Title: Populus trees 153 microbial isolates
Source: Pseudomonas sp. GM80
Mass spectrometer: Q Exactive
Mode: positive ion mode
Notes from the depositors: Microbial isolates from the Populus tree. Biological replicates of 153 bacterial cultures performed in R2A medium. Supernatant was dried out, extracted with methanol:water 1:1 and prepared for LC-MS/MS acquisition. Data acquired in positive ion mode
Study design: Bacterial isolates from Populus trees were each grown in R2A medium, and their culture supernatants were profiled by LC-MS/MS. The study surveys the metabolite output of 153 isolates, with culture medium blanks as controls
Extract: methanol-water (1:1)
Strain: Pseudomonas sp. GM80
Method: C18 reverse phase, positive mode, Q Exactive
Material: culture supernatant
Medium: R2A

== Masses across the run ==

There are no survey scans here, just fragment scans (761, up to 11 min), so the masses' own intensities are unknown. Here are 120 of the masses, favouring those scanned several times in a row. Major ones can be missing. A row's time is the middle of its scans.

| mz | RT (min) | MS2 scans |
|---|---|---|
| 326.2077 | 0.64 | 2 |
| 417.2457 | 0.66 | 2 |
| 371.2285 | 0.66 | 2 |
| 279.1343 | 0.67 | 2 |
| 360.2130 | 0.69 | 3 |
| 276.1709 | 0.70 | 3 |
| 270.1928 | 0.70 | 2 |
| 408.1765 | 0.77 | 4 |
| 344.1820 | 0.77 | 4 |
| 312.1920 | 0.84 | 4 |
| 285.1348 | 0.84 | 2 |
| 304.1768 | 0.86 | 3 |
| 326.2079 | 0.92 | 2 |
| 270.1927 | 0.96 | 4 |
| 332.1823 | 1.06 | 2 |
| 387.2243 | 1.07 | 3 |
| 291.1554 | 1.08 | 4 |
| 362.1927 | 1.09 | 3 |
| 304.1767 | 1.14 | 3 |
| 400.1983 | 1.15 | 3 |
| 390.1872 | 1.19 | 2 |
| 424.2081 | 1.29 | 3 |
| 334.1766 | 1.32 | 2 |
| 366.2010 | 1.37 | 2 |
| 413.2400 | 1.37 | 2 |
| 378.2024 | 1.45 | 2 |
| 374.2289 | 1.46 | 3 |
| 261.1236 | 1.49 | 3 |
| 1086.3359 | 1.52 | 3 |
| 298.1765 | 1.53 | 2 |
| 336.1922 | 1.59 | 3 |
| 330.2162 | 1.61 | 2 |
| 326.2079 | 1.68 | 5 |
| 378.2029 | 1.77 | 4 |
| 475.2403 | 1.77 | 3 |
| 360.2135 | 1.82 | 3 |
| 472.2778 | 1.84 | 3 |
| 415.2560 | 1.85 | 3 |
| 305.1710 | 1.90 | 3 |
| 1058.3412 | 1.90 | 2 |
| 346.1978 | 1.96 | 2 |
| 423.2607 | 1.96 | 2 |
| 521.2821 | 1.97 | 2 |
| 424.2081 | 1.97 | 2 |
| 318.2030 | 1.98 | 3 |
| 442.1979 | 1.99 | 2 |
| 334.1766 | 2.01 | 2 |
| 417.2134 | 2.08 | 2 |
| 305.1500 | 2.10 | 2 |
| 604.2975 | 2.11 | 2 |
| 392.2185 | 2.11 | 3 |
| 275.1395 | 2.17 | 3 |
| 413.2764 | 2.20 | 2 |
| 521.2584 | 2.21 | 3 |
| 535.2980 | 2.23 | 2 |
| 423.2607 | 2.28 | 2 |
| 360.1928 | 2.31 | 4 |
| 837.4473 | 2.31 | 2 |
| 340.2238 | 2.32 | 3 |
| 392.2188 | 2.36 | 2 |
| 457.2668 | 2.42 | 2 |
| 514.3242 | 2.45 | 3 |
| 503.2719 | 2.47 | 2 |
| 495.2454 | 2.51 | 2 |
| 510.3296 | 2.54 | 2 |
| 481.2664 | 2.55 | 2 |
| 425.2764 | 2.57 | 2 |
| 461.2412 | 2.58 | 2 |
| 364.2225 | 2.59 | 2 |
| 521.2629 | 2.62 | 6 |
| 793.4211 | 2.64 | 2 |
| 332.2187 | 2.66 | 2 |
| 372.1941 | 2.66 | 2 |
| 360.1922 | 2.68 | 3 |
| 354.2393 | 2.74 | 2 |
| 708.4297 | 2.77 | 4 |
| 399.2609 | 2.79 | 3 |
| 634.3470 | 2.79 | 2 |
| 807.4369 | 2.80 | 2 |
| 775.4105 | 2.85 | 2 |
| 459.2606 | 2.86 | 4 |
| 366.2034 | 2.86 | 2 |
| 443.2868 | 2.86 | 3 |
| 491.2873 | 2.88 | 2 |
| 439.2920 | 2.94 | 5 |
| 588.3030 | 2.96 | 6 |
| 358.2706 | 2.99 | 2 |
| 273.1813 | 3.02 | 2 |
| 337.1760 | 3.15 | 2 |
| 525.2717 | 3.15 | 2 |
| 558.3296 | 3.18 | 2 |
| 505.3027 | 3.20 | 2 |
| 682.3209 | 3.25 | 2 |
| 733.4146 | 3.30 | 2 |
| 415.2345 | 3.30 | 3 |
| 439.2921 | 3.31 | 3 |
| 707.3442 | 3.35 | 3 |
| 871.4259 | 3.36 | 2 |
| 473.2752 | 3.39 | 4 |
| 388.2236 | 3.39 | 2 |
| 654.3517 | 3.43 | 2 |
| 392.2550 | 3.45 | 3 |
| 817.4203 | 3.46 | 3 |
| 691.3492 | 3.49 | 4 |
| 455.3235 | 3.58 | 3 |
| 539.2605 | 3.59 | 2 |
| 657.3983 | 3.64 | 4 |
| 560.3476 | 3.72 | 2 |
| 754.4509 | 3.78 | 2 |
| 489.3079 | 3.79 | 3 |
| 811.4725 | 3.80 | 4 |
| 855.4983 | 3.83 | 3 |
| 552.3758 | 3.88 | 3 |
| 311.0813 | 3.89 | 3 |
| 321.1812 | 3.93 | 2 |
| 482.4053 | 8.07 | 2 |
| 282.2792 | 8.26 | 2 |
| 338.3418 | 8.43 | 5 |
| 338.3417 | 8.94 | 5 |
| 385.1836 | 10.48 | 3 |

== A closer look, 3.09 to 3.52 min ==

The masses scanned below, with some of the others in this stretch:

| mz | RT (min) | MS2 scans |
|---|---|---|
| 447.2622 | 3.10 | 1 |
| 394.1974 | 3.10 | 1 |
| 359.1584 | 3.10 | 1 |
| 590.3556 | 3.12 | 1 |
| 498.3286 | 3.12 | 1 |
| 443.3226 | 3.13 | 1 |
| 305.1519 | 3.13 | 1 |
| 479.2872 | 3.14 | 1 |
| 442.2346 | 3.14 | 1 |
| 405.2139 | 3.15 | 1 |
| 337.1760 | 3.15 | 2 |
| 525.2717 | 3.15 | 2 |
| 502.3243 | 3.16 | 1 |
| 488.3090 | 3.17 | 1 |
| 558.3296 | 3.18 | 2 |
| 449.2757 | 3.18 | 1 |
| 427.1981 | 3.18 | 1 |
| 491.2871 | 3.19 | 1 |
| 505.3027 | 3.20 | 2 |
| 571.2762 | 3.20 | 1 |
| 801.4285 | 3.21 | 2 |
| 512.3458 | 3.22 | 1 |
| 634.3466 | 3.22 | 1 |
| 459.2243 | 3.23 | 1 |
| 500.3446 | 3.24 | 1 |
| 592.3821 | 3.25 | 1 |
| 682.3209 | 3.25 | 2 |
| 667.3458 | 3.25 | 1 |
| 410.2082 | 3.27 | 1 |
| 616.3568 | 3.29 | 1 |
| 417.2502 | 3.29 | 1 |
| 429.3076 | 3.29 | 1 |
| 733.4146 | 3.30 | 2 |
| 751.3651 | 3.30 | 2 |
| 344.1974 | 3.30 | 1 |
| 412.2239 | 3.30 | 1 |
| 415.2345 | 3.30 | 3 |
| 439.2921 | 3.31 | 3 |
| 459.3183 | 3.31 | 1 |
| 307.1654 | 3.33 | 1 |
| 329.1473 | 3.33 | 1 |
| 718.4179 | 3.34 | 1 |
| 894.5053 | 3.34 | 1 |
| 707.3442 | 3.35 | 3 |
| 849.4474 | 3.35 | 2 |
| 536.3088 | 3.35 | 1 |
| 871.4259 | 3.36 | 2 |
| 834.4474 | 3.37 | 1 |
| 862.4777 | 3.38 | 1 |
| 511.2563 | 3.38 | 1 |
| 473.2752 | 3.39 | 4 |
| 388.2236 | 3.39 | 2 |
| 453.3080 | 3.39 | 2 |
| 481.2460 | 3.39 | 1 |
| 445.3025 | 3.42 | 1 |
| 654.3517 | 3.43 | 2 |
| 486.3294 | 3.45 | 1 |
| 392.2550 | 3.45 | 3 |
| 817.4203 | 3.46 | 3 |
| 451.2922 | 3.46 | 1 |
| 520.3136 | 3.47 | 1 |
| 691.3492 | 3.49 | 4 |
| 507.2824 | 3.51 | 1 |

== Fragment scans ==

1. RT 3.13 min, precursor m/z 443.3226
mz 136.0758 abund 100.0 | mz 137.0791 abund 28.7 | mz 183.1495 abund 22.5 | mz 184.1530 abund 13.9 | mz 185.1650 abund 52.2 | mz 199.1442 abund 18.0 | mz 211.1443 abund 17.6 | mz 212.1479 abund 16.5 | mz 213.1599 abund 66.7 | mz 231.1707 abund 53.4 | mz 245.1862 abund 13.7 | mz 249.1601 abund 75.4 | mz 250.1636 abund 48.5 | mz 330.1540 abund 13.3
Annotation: C22H43N4O5+; most likely C22H42N4O5 as [M+H]+. No structure assigned. (p = 0.98).
Annotated peaks: 183.1495 C10H19N2O+; 185.1650 C10H21N2O+; 199.1442 C10H19N2O2+; 211.1443 C11H19N2O2+; 213.1599 C11H21N2O2+; 231.1707 C11H23N2O3+; 245.1862 C12H25N2O3+ loss of C10H18N2O2

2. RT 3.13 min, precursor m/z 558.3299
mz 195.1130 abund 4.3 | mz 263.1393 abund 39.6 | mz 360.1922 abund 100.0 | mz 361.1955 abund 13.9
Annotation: [M+H]+ of C29H43N5O6; probably CC(C)C(N)C(=O)NC(C(=O)N1CCCC1C(=O)N1CCCC1C(=O)NC(Cc1ccccc1)C(=O)O)C(C)C or a near isomer. (p = 0.78).
Annotated peaks: 195.1130 C10H15N2O2+; 263.1393 C14H19N2O3+; 360.1922 C19H26N3O4+ loss of C10H18N2O2

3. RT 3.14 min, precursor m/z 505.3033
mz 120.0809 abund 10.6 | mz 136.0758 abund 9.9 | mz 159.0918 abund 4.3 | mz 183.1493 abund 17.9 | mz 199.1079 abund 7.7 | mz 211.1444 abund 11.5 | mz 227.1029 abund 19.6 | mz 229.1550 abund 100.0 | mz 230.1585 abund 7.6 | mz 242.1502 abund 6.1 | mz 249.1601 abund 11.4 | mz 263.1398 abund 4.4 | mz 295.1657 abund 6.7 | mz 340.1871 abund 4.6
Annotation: Tentatively Neuromedin N (1-4), CCC(C)C(N)C(=O)N1CCCC1C(=O)NC(Cc1ccc(O)cc1)C(=O)NC(C(=O)O)C(C)CC or a related isomer (C26H40N4O6, [M+H]+). (p = 0.52).
Annotated peaks: 159.0918 C10H11N2+; 183.1493 C10H19N2O+; 199.1079 C9H15N2O3+; 211.1444 C11H19N2O2+; 227.1029 C10H15N2O4+; 229.1550 C11H21N2O3+; 242.1502 C11H20N3O3+; 249.1601 C14H21N2O2+; 263.1398 C14H19N2O3+; 295.1657 C15H23N2O4+; 340.1871 C16H26N3O5+ loss of C10H15NO

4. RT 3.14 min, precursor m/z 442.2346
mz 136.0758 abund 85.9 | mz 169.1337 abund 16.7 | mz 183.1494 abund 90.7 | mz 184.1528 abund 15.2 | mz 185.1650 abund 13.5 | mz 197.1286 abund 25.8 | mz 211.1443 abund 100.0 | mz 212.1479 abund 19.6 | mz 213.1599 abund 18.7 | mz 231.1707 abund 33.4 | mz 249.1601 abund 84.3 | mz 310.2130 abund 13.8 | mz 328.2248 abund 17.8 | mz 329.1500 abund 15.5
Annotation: C24H32N3O5+; most likely C24H31N3O5 as [M+H]+. No structure assigned. (p = 0.70).
Annotated peaks: 169.1337 C9H17N2O+; 183.1494 C10H19N2O+; 185.1650 C10H21N2O+; 197.1286 C10H17N2O2+; 211.1443 C11H19N2O2+; 213.1599 C11H21N2O2+; 231.1707 C11H23N2O3+; 249.1601 C14H21N2O2+ loss of C10H11NO3; 310.2130 C16H28N3O3+ loss of C8H4O2; 329.1500 C18H21N2O4+ loss of C6H11NO
Structure candidates for C24H31N3O5 [M+H]+, most likely first: Leu-Tyr-Phe, CC(C)CC(N)C(=O)NC(Cc1ccc(O)cc1)C(=O)NC(Cc1ccccc1)C(=O)O (13%); Tyr-Leu-Phe, CC(C)CC(NC(=O)C(N)Cc1ccc(O)cc1)C(=O)NC(Cc1ccccc1)C(=O)O (11%); Tyr-Phe-Leu, CC(C)CC(NC(=O)C(Cc1ccccc1)NC(=O)C(N)Cc1ccc(O)cc1)C(=O)O (6%); Phebestin, CC(C)C(NC(=O)C(O)C(N)Cc1ccccc1)C(=O)NC(Cc1ccccc1)C(=O)O (5%); something else (65%)

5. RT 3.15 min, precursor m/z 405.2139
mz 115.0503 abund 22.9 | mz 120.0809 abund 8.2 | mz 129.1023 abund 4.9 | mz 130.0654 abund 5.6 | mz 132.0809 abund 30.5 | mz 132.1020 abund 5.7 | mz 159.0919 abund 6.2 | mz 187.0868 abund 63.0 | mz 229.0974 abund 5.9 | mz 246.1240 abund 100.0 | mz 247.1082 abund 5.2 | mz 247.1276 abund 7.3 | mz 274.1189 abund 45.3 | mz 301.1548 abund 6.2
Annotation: Tentatively CCC(C)C(NC(=O)C(Cc1c[nH]c2ccccc12)NC(=O)C(N)CO)C(=O)O or a related isomer (C20H28N4O5, [M+H]+). (p = 0.52).
Annotated peaks: 115.0503 C4H7N2O2+; 130.0654 C9H8N+; 132.0809 C9H10N+; 132.1020 C6H14NO2+; 159.0919 C10H11N2+; 187.0868 C11H11N2O+; 229.0974 C13H13N2O2+ loss of C7H16N2O3; 246.1240 C13H16N3O2+ loss of C7H13NO3; 247.1082 C13H15N2O3+ loss of C7H14N2O2; 274.1189 C14H16N3O3+ loss of C6H13NO2; 301.1548 C17H21N2O3+ loss of C3H8N2O2
Structure candidates for C20H28N4O5 [M+H]+, most likely first: CCC(C)C(NC(=O)C(Cc1c[nH]c2ccccc12)NC(=O)C(N)CO)C(=O)O (13%); CC(C)CC(NC(=O)C(Cc1c[nH]c2ccccc12)NC(=O)C(N)CO)C(=O)O (10%); something else (77%)

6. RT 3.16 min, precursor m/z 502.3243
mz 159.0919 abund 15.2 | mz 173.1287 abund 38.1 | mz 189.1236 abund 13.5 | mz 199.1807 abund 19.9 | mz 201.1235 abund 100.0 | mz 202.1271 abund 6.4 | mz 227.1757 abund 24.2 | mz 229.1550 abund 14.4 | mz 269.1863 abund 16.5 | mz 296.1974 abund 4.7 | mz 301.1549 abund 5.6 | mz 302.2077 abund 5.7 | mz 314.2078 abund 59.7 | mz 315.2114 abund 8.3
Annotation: C23H44N5O7+; most likely C23H43N5O7 as [M+H]+. No structure assigned. (p = 0.98).
Annotated peaks: 159.0919 C10H11N2+; 173.1287 C8H17N2O2+; 189.1236 C8H17N2O3+; 199.1807 C11H23N2O+; 201.1235 C9H17N2O3+; 227.1757 C12H23N2O2+; 229.1550 C11H21N2O3+; 269.1863 C14H25N2O3+; 296.1974 C15H26N3O3+; 302.2077 C14H28N3O4+; 314.2078 C15H28N3O4+ loss of C8H16N2O3

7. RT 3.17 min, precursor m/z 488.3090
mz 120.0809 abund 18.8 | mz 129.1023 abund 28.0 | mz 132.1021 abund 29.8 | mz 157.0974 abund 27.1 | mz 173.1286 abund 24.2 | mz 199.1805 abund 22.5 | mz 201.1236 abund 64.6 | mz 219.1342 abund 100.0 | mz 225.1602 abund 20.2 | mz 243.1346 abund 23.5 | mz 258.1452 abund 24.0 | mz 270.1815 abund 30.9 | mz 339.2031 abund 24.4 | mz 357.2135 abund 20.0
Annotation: Tentatively CC(C)CC(NC(=O)C(NC(=O)C(CO)NC(=O)C(CC(C)C)NC(=O)CN)C(C)C)C(=O)O or a related isomer (C22H41N5O7, [M+H]+). (p = 0.50).
Annotated peaks: 132.1021 C6H14NO2+; 157.0974 C7H13N2O2+; 173.1286 C8H17N2O2+; 199.1805 C11H23N2O+; 201.1236 C9H17N2O3+; 219.1342 C9H19N2O4+; 225.1602 C12H21N2O2+; 243.1346 C11H19N2O4+; 258.1452 C11H20N3O4+; 270.1815 C13H24N3O3+; 339.2031 C16H27N4O4+ loss of C6H15NO3; 357.2135 C16H29N4O5+ loss of C6H13NO2

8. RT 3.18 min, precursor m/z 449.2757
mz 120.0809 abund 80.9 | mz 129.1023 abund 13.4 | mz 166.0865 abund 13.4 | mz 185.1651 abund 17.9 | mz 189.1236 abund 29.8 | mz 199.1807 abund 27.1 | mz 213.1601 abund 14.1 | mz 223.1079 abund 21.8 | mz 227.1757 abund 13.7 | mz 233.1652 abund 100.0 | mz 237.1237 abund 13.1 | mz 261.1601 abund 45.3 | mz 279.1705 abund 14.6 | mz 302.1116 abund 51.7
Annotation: C23H37N4O5+; most likely C23H36N4O5 as [M+H]+. No structure assigned. (p = 0.95).
Annotated peaks: 166.0865 C9H12NO2+; 185.1651 C10H21N2O+; 189.1236 C8H17N2O3+; 199.1807 C11H23N2O+; 213.1601 C11H21N2O2+; 223.1079 C11H15N2O3+; 227.1757 C12H23N2O2+; 233.1652 C14H21N2O+; 237.1237 C12H17N2O3+; 261.1601 C15H21N2O2+ loss of C8H16N2O3; 279.1705 C15H23N2O3+ loss of C8H14N2O2

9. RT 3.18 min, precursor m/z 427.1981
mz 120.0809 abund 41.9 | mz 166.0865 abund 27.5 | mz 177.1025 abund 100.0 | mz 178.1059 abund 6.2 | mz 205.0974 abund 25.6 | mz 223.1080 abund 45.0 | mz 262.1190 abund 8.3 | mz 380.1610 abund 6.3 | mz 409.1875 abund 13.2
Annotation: C22H27N4O5+; most likely C22H26N4O5 as [M+H]+. No structure assigned. (p = 0.98).
Annotated peaks: 166.0865 C9H12NO2+; 177.1025 C10H13N2O+; 205.0974 C11H13N2O2+; 223.1080 C11H15N2O3+; 262.1190 C13H16N3O3+ loss of C9H11NO2; 380.1610 C21H22N3O4+ loss of CH5NO; 409.1875 C22H25N4O4+ loss of H2O
Structure candidates for C22H26N4O5 [M+H]+, most likely first: PheGlyGlyPhe, NC(Cc1ccccc1)C(=O)NCC(=O)NCC(=O)NC(Cc1ccccc1)C(=O)O (12%); NCC(=O)NC(Cc1ccccc1)C(=O)NCC(=O)NC(Cc1ccccc1)C(=O)O (in silico) (9%); NC(Cc1ccccc1)C(=O)NCC(=O)NC(Cc1ccccc1)C(=O)NCC(=O)O (3%); NCC(=O)NC(Cc1ccccc1)C(=O)OC(=O)C(Cc1ccccc1)NC(=O)CN (in silico) (3%); something else (73%)

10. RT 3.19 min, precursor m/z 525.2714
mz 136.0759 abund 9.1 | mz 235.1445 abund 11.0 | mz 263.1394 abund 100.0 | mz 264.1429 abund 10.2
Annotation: The ion is C28H37N4O6+. (p = 1.00). Class: Carboxylic acids and derivatives.
Annotated peaks: 235.1445 C13H19N2O2+; 263.1394 C14H19N2O3+

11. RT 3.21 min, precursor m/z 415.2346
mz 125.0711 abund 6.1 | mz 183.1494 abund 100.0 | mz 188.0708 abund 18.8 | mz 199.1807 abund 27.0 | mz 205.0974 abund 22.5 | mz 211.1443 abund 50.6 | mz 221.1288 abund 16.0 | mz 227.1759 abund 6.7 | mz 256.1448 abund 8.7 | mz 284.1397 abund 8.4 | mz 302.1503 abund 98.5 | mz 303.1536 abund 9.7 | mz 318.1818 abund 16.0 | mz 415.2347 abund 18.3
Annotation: C22H31N4O4+; most likely C22H30N4O4 as [M+H]+. No structure assigned. (p = 0.96).
Annotated peaks: 125.0711 C6H9N2O+; 183.1494 C10H19N2O+; 188.0708 C11H10NO2+; 199.1807 C11H23N2O+; 205.0974 C11H13N2O2+; 211.1443 C11H19N2O2+; 221.1288 C12H17N2O2+ loss of C10H14N2O2; 227.1759 C12H23N2O2+ loss of C10H8N2O2; 256.1448 C15H18N3O+ loss of C7H13NO3; 284.1397 C16H18N3O2+ loss of C6H13NO2; 302.1503 C16H20N3O3+ loss of C6H11NO; 318.1818 C17H24N3O3+ loss of C5H7NO; 415.2347 precursor
Structure candidates for C22H30N4O4 [M+H]+, most likely first: CC(C)CC(N)C(=O)N1CCCC1C(=O)NC(Cc1c[nH]c2ccccc12)C(=O)O (11%); CCC(C)C(N)C(=O)N1CCCC1C(=O)NC(Cc1c[nH]c2ccccc12)C(=O)O (6%); something else (83%)

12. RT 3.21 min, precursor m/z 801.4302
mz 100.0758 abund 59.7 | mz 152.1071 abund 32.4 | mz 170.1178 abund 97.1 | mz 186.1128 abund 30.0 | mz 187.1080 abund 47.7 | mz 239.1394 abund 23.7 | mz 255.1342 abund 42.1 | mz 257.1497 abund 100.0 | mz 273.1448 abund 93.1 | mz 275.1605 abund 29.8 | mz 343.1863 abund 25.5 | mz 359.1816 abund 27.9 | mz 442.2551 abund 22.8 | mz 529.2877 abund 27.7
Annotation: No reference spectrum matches. Formula: undetermined. Fragments with one fitting formula: 170.1178 C9H16NO2+, 152.1071 C9H14NO+, 100.0758 C5H10NO+.

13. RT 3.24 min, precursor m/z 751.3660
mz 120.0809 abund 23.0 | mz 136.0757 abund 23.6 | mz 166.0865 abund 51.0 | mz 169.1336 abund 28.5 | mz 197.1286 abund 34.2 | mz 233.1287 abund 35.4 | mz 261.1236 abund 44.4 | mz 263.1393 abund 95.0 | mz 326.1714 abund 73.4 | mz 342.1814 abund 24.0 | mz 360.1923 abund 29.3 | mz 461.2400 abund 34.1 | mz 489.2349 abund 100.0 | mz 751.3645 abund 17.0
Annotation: [M+H]+ of C38H50N6O10; probably CC(C)C(NC(=O)C1CCCN1C(=O)C(N)Cc1ccc(O)cc1)C(=O)NC(CCC(=O)O)C(=O)N1CCCC1C(=O)NC(Cc1ccccc1)C(=O)O or a near isomer. (p = 0.78). Class: Carboxylic acids and derivatives.
Annotated peaks: 166.0865 C9H12NO2+; 169.1336 C9H17N2O+; 197.1286 C10H17N2O2+; 233.1287 C13H17N2O2+; 261.1236 C14H17N2O3+; 263.1393 C14H19N2O3+; 326.1714 C15H24N3O5+; 342.1814 C19H24N3O3+; 360.1923 C19H26N3O4+; 489.2349 C24H33N4O7+; 751.3645 precursor

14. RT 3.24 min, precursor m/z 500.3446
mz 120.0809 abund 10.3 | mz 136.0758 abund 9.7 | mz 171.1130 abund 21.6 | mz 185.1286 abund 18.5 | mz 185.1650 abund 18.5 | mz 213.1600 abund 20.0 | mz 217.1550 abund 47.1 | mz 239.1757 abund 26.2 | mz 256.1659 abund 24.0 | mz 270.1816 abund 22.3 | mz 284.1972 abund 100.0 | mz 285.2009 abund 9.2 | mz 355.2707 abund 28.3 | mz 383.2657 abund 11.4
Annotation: C24H46N5O6+; most likely C24H45N5O6 as [M+H]+. No structure assigned. (p = 1.00).
Annotated peaks: 171.1130 C8H15N2O2+; 185.1286 C9H17N2O2+; 185.1650 C10H21N2O+; 213.1600 C11H21N2O2+; 217.1550 C10H21N2O3+; 239.1757 C13H23N2O2+; 256.1659 C12H22N3O3+; 270.1816 C13H24N3O3+; 284.1972 C14H26N3O3+; 355.2707 C18H35N4O3+ loss of C6H11NO3; 383.2657 C19H35N4O4+ loss of C5H11NO2

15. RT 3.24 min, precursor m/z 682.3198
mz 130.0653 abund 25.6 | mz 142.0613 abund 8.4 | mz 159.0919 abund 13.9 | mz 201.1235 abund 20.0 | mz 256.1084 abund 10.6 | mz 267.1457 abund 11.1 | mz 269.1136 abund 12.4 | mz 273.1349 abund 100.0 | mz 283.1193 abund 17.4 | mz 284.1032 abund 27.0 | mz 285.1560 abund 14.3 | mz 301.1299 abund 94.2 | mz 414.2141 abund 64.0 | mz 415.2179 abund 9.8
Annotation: C33H44N7O9+; most likely C33H43N7O9 as [M+H]+. No structure assigned. (p = 0.99). Class: Polypeptides.
Annotated peaks: 130.0653 C9H8N+; 142.0613 C5H8N3O2+; 159.0919 C10H11N2+; 201.1235 C9H17N2O3+; 256.1084 C14H14N3O2+; 267.1457 C12H19N4O3+; 269.1136 C12H17N2O5+; 273.1349 C14H17N4O2+; 283.1193 C15H15N4O2+; 284.1032 C15H14N3O3+; 285.1560 C12H21N4O4+; 301.1299 C15H17N4O3+

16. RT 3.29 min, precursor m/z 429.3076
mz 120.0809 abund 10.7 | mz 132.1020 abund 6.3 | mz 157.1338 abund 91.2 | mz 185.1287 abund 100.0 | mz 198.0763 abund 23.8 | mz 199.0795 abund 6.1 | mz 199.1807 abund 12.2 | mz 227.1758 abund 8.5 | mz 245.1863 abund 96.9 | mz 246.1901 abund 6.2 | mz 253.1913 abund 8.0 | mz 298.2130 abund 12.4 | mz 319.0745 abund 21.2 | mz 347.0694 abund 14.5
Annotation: C21H41N4O5+; most likely C21H40N4O5 as [M+H]+. No structure assigned. (p = 0.96).
Annotated peaks: 132.1020 C6H14NO2+; 157.1338 C8H17N2O+; 185.1287 C9H17N2O2+; 198.0763 C9H12NO4+; 199.1807 C11H23N2O+; 227.1758 C12H23N2O2+; 245.1863 C12H25N2O3+ loss of C9H16N2O2; 253.1913 C14H25N2O2+ loss of C7H16N2O3; 298.2130 C15H28N3O3+ loss of C6H13NO2

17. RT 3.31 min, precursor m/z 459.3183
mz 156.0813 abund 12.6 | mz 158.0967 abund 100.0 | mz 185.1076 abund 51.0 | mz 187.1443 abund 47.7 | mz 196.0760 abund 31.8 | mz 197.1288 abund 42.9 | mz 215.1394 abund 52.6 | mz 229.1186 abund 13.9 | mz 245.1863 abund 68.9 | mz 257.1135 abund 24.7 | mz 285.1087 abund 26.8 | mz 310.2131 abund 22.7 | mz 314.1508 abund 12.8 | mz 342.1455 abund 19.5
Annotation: Ion formula probably C22H43N4O6+. (p = 0.54).
Annotated peaks: 156.0813 C11H10N+; 158.0967 C11H12N+; 185.1076 C12H13N2+; 187.1443 C9H19N2O2+; 196.0760 C13H10NO+; 197.1288 C10H17N2O2+; 215.1394 C10H19N2O3+; 229.1186 C10H17N2O4+; 245.1863 C12H25N2O3+; 257.1135 C11H17N2O5+; 310.2131 C16H28N3O3+ loss of C6H15NO3

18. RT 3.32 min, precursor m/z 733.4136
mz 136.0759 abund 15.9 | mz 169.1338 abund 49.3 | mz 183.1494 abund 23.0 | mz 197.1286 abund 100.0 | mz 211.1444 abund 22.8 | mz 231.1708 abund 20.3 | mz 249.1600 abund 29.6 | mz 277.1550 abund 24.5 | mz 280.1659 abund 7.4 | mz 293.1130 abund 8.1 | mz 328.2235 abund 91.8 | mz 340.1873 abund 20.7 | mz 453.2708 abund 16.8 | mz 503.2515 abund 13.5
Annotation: Ion formula probably C36H57N6O10+. (p = 0.88).
Annotated peaks: 169.1338 C9H17N2O+; 183.1494 C10H19N2O+; 197.1286 C10H17N2O2+; 211.1444 C11H19N2O2+; 231.1708 C11H23N2O3+; 249.1600 C14H21N2O2+; 277.1550 C15H21N2O3+; 280.1659 C14H22N3O3+; 293.1130 C14H17N2O5+; 328.2235 C16H30N3O4+; 340.1873 C16H26N3O5+; 503.2515 C25H35N4O7+

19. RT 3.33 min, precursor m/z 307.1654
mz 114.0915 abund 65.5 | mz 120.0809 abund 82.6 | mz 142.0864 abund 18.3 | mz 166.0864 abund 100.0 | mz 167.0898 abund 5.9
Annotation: Tentatively Acetyl-valyl-phenylalanine, CC(=O)NC(C(=O)NC(Cc1ccccc1)C(=O)O)C(C)C or a related isomer (C16H22N2O4, [M+H]+). (p = 0.53).
Annotated peaks: 114.0915 C6H12NO+ loss of C10H11NO3; 142.0864 C7H12NO2+ loss of C9H11NO2; 166.0864 C9H12NO2+ loss of C7H11NO2

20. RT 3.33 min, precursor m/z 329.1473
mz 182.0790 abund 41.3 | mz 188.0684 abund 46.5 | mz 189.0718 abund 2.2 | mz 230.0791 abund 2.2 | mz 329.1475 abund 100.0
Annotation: Appears at about the same time as scan 19, and the two masses fit one molecule, C16H22N2O4, as [M+H]+ there and [M+Na]+ here. The ion is then C16H22N2NaO4+.
Annotated peaks: 182.0790 C7H13NNaO3+ loss of C9H9NO; 188.0684 C9H11NNaO2+ loss of C7H11NO2; 230.0791 C11H13NNaO3+ loss of C5H9NO; 329.1475 precursor
Structure candidates for C16H22N2O4 [M+Na]+, most likely first: Acetyl-valyl-phenylalanine, CC(=O)NC(C(=O)NC(Cc1ccccc1)C(=O)O)C(C)C (28%); something else (72%)

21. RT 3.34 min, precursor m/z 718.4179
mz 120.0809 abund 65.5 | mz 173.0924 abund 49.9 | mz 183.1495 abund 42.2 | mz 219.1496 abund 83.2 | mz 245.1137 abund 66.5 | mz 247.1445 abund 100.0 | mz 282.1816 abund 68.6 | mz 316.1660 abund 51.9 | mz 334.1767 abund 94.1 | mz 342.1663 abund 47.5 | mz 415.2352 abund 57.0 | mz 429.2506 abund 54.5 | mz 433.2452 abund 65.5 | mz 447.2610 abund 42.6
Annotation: Ion formula probably C40H56N5O7+. (p = 0.56).
Annotated peaks: 173.0924 C7H13N2O3+; 183.1495 C10H19N2O+; 219.1496 C13H19N2O+; 245.1137 C10H17N2O5+; 247.1445 C14H19N2O2+; 282.1816 C14H24N3O3+; 316.1660 C17H22N3O3+; 334.1767 C17H24N3O4+; 342.1663 C15H24N3O6+; 415.2352 C22H31N4O4+; 429.2506 C23H33N4O4+; 433.2452 C22H33N4O5+; 447.2610 C23H35N4O5+

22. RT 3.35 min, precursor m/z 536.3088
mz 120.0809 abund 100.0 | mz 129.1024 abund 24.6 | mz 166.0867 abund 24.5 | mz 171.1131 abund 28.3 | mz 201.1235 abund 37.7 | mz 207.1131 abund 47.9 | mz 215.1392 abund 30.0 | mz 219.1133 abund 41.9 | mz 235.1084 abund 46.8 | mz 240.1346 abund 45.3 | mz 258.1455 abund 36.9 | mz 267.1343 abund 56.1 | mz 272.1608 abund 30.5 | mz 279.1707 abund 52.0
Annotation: Ion formula probably C26H42N5O7+. (p = 0.79).
Annotated peaks: 166.0867 C9H12NO2+; 171.1131 C8H15N2O2+; 201.1235 C9H17N2O3+; 207.1131 C11H15N2O2+; 215.1392 C10H19N2O3+; 219.1133 C12H15N2O2+; 235.1084 C12H15N2O3+; 240.1346 C11H18N3O3+; 258.1455 C11H20N3O4+; 267.1343 C13H19N2O4+; 272.1608 C12H22N3O4+; 279.1707 C15H23N2O3+

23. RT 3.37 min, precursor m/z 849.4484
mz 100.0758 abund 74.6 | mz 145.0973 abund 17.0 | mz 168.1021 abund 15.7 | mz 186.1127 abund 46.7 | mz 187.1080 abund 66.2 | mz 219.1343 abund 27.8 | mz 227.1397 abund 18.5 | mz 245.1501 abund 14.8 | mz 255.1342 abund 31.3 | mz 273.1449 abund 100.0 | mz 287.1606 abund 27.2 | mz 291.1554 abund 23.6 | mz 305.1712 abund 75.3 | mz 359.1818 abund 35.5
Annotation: Ion formula probably C36H74KO19+. Another ion of the same compound would help confirm this. Much of the strong signal is not assigned to this ion.

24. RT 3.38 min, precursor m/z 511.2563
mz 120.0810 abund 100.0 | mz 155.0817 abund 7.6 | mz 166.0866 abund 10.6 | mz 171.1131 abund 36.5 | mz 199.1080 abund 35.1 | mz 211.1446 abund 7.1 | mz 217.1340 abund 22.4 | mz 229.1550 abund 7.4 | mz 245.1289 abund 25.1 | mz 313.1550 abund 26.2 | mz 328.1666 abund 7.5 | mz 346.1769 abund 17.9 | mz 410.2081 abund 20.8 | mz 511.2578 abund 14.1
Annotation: C27H35N4O6+; most likely C27H34N4O6 as [M+H]+. No structure assigned. (p = 0.98).
Annotated peaks: 155.0817 C7H11N2O2+; 166.0866 C9H12NO2+; 171.1131 C8H15N2O2+; 199.1080 C9H15N2O3+; 211.1446 C11H19N2O2+; 217.1340 C13H17N2O+; 229.1550 C11H21N2O3+; 245.1289 C14H17N2O2+; 313.1550 C18H21N2O3+ loss of C9H14N2O3; 328.1666 C18H22N3O3+ loss of C9H13NO3; 346.1769 C18H24N3O4+ loss of C9H11NO2; 410.2081 C23H28N3O4+ loss of C4H7NO2; 511.2578 precursor
Structure candidates for C27H34N4O6 [M+H]+, most likely first: CC(O)C(N)C(=O)N1CCCC1C(=O)NC(Cc1ccccc1)C(=O)NC(Cc1ccccc1)C(=O)O (in silico) (19%); something else (81%)

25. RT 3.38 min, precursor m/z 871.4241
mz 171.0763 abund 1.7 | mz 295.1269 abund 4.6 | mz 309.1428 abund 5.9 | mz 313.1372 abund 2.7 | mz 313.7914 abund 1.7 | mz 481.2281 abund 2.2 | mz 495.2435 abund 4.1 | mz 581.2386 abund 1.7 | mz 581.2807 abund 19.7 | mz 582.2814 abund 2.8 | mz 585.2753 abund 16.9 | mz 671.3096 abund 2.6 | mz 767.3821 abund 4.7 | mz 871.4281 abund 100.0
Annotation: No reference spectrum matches. Formula: undetermined. Fragments with one fitting formula: 171.0763 C7H11N2O3+.

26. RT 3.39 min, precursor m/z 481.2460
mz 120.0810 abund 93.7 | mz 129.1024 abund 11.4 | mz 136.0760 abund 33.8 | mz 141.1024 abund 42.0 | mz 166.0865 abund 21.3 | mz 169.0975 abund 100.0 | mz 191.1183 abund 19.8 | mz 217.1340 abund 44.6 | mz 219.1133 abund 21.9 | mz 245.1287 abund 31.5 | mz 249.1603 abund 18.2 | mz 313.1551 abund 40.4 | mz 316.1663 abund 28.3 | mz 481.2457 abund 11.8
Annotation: C26H33N4O5+; most likely C26H32N4O5 as [M+H]+. No structure assigned. (p = 0.94).
Annotated peaks: 141.1024 C7H13N2O+; 166.0865 C9H12NO2+; 169.0975 C8H13N2O2+; 191.1183 C11H15N2O+; 217.1340 C13H17N2O+; 219.1133 C12H15N2O2+; 245.1287 C14H17N2O2+; 249.1603 C14H21N2O2+; 313.1551 C18H21N2O3+ loss of C8H12N2O2; 316.1663 C17H22N3O3+ loss of C9H11NO2; 481.2457 precursor
Structure candidates for C26H32N4O5 [M+H]+, most likely first: CC(NC(=O)C1CCCN1)C(=O)NC(Cc1ccccc1)C(=O)NC(Cc1ccccc1)C(=O)O (in silico) (22%); something else (78%)

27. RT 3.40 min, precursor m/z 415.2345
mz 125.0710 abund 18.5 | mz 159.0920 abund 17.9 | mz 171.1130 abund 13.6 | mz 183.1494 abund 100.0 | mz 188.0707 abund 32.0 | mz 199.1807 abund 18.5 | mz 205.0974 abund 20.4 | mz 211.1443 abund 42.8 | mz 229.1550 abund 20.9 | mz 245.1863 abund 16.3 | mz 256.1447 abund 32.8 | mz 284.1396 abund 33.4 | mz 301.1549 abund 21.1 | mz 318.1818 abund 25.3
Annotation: Tentatively CCC(C)C(NC(=O)C(Cc1c[nH]c2ccccc12)NC(=O)C1CCCN1)C(=O)O or a related isomer (C22H30N4O4, [M+H]+). (p = 0.51). Class: Carboxylic acids and derivatives.
Annotated peaks: 125.0710 C6H9N2O+; 159.0920 C10H11N2+; 171.1130 C8H15N2O2+; 183.1494 C10H19N2O+; 188.0707 C11H10NO2+; 199.1807 C11H23N2O+; 205.0974 C11H13N2O2+; 211.1443 C11H19N2O2+; 229.1550 C11H21N2O3+ loss of C11H10N2O; 245.1863 C12H25N2O3+ loss of C10H6N2O; 256.1447 C15H18N3O+ loss of C7H13NO3; 284.1396 C16H18N3O2+ loss of C6H13NO2; 301.1549 C17H21N2O3+ loss of C5H10N2O; 318.1818 C17H24N3O3+ loss of C5H7NO

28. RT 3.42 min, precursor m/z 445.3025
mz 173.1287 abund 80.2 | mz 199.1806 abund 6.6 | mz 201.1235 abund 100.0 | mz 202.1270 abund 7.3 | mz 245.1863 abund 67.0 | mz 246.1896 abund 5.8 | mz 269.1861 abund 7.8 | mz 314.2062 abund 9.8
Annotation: C21H41N4O6+; most likely C21H40N4O6 as [M+H]+. No structure assigned. (p = 0.97).
Annotated peaks: 173.1287 C8H17N2O2+; 199.1806 C11H23N2O+; 201.1235 C9H17N2O3+; 245.1863 C12H25N2O3+; 269.1861 C14H25N2O3+ loss of C7H16N2O3

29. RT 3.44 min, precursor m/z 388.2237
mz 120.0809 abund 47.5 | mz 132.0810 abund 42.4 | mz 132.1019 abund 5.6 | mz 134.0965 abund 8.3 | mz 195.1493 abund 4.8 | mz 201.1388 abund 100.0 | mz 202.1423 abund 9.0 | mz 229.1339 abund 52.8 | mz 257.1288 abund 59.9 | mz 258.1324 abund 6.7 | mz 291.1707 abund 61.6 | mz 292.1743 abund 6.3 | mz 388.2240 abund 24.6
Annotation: C21H30N3O4+; most likely C21H29N3O4 as [M+H]+. No structure assigned. (p = 0.86).
Annotated peaks: 132.0810 C9H10N+; 132.1019 C6H14NO2+; 134.0965 C9H12N+; 195.1493 C11H19N2O+ loss of C10H11NO3; 201.1388 C13H17N2+ loss of C8H13NO4; 229.1339 C14H17N2O+ loss of C7H13NO3; 257.1288 C15H17N2O2+ loss of C6H13NO2; 291.1707 C16H23N2O3+ loss of C5H7NO; 388.2240 precursor

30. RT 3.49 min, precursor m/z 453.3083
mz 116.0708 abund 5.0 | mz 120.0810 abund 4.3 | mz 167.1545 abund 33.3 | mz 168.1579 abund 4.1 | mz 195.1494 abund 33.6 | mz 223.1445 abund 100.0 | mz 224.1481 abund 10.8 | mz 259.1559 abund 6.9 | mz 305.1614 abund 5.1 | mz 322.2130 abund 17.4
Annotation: Ion formula probably C23H41N4O5+. (p = 0.55).
Annotated peaks: 116.0708 C5H10NO2+; 167.1545 C10H19N2+; 195.1494 C11H19N2O+; 223.1445 C12H19N2O2+; 322.2130 C17H28N3O3+ loss of C6H13NO2

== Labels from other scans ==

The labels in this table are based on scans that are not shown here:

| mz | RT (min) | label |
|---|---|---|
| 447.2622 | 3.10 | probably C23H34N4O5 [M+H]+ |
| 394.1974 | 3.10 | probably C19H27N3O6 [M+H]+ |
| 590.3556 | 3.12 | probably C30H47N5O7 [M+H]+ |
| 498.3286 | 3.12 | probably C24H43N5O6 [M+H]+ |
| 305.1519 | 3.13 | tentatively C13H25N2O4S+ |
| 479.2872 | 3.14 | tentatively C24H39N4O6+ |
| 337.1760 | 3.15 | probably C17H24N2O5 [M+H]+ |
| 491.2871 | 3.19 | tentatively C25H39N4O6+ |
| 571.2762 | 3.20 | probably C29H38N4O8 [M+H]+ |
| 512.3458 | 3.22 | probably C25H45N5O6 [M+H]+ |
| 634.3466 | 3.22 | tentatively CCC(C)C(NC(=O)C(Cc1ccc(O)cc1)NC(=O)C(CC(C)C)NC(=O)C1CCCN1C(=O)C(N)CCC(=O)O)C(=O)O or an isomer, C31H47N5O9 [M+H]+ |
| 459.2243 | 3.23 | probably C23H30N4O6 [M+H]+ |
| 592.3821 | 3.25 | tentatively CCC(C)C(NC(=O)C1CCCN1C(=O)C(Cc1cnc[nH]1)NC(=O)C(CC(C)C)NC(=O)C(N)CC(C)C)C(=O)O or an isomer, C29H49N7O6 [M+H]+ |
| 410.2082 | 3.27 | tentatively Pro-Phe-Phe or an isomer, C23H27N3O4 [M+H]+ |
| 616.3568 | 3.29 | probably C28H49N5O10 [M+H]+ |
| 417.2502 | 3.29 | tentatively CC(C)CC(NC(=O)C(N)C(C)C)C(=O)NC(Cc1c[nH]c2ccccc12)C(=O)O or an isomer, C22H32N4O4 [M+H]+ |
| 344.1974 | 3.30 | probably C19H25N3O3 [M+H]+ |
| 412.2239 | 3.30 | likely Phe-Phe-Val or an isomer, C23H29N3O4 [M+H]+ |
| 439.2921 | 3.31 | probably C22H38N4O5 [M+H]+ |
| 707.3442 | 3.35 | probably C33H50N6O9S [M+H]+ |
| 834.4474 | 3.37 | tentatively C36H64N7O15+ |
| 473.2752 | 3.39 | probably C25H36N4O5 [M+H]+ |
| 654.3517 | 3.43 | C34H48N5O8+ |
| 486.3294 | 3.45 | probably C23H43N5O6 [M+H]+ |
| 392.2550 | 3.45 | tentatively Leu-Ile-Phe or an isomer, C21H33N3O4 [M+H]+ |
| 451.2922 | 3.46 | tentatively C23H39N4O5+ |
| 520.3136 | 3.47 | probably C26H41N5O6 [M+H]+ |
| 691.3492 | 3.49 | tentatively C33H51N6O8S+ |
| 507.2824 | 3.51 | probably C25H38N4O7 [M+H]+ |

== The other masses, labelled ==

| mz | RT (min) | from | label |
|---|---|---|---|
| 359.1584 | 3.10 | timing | probably [M+Na]+ of the molecule that gives 337.1760 (C17H24N2O5) |
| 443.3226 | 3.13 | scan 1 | probably C22H42N4O5 [M+H]+ |
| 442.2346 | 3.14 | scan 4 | probably C24H31N3O5 [M+H]+ |
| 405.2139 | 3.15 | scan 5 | tentatively CCC(C)C(NC(=O)C(Cc1c[nH]c2ccccc12)NC(=O)C(N)CO)C(=O)O or an isomer, C20H28N4O5 [M+H]+ |
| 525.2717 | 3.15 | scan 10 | C28H37N4O6+ |
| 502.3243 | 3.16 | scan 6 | probably C23H43N5O7 [M+H]+ |
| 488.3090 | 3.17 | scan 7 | tentatively CC(C)CC(NC(=O)C(NC(=O)C(CO)NC(=O)C(CC(C)C)NC(=O)CN)C(C)C)C(=O)O or an isomer, C22H41N5O7 [M+H]+ |
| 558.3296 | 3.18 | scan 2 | likely CC(C)C(N)C(=O)NC(C(=O)N1CCCC1C(=O)N1CCCC1C(=O)NC(Cc1ccccc1)C(=O)O)C(C)C or an isomer, C29H43N5O6 [M+H]+ |
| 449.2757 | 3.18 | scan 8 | probably C23H36N4O5 [M+H]+ |
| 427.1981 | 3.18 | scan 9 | probably C22H26N4O5 [M+H]+ |
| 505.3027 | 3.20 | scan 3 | tentatively Neuromedin N (1-4) or an isomer, C26H40N4O6 [M+H]+ |
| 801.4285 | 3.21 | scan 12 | unlabelled |
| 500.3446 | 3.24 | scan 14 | probably C24H45N5O6 [M+H]+ |
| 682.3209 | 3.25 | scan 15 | probably C33H43N7O9 [M+H]+ |
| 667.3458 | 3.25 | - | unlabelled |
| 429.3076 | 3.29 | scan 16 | probably C21H40N4O5 [M+H]+ |
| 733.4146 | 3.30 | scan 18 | tentatively C36H57N6O10+ |
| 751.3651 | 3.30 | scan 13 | likely CC(C)C(NC(=O)C1CCCN1C(=O)C(N)Cc1ccc(O)cc1)C(=O)NC(CCC(=O)O)C(=O)N1CCCC1C(=O)NC(Cc1ccccc1)C(=O)O or an isomer, C38H50N6O10 [M+H]+ |
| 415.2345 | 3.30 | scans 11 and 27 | tentatively CCC(C)C(NC(=O)C(Cc1c[nH]c2ccccc12)NC(=O)C1CCCN1)C(=O)O or an isomer, C22H30N4O4 [M+H]+ |
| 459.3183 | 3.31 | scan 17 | tentatively C22H43N4O6+ |
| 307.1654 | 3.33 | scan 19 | tentatively Acetyl-valyl-phenylalanine or an isomer, C16H22N2O4 [M+H]+ |
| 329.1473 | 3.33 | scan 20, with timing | probably [M+Na]+ of the molecule that gives 307.1654 (tentatively Acetyl-valyl-phenylalanine or an isomer) |
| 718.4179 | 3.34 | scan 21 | tentatively C40H56N5O7+ |
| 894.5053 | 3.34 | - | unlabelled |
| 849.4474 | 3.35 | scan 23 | tentatively C36H74KO19+ (the spectrum may be mixed) |
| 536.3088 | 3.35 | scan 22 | tentatively C26H42N5O7+ |
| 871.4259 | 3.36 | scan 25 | unlabelled |
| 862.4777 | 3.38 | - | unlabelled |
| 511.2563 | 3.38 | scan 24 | probably C27H34N4O6 [M+H]+ |
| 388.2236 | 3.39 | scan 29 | probably C21H29N3O4 [M+H]+ |
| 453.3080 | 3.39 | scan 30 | tentatively C23H41N4O5+ |
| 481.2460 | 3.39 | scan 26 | probably C26H32N4O5 [M+H]+ |
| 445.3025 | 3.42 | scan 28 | probably C21H40N4O6 [M+H]+ |
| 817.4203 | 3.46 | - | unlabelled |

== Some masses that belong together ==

- At 3.15 min, 2 masses probably come from one molecule, C17H24N2O5: 337.1760 [M+H]+ and 359.1584 [M+Na]+.
- At 3.33 min, 2 masses probably come from one molecule, tentatively Acetyl-valyl-phenylalanine or an isomer (C16H22N2O4): 307.1654 [M+H]+ and 329.1473 [M+Na]+.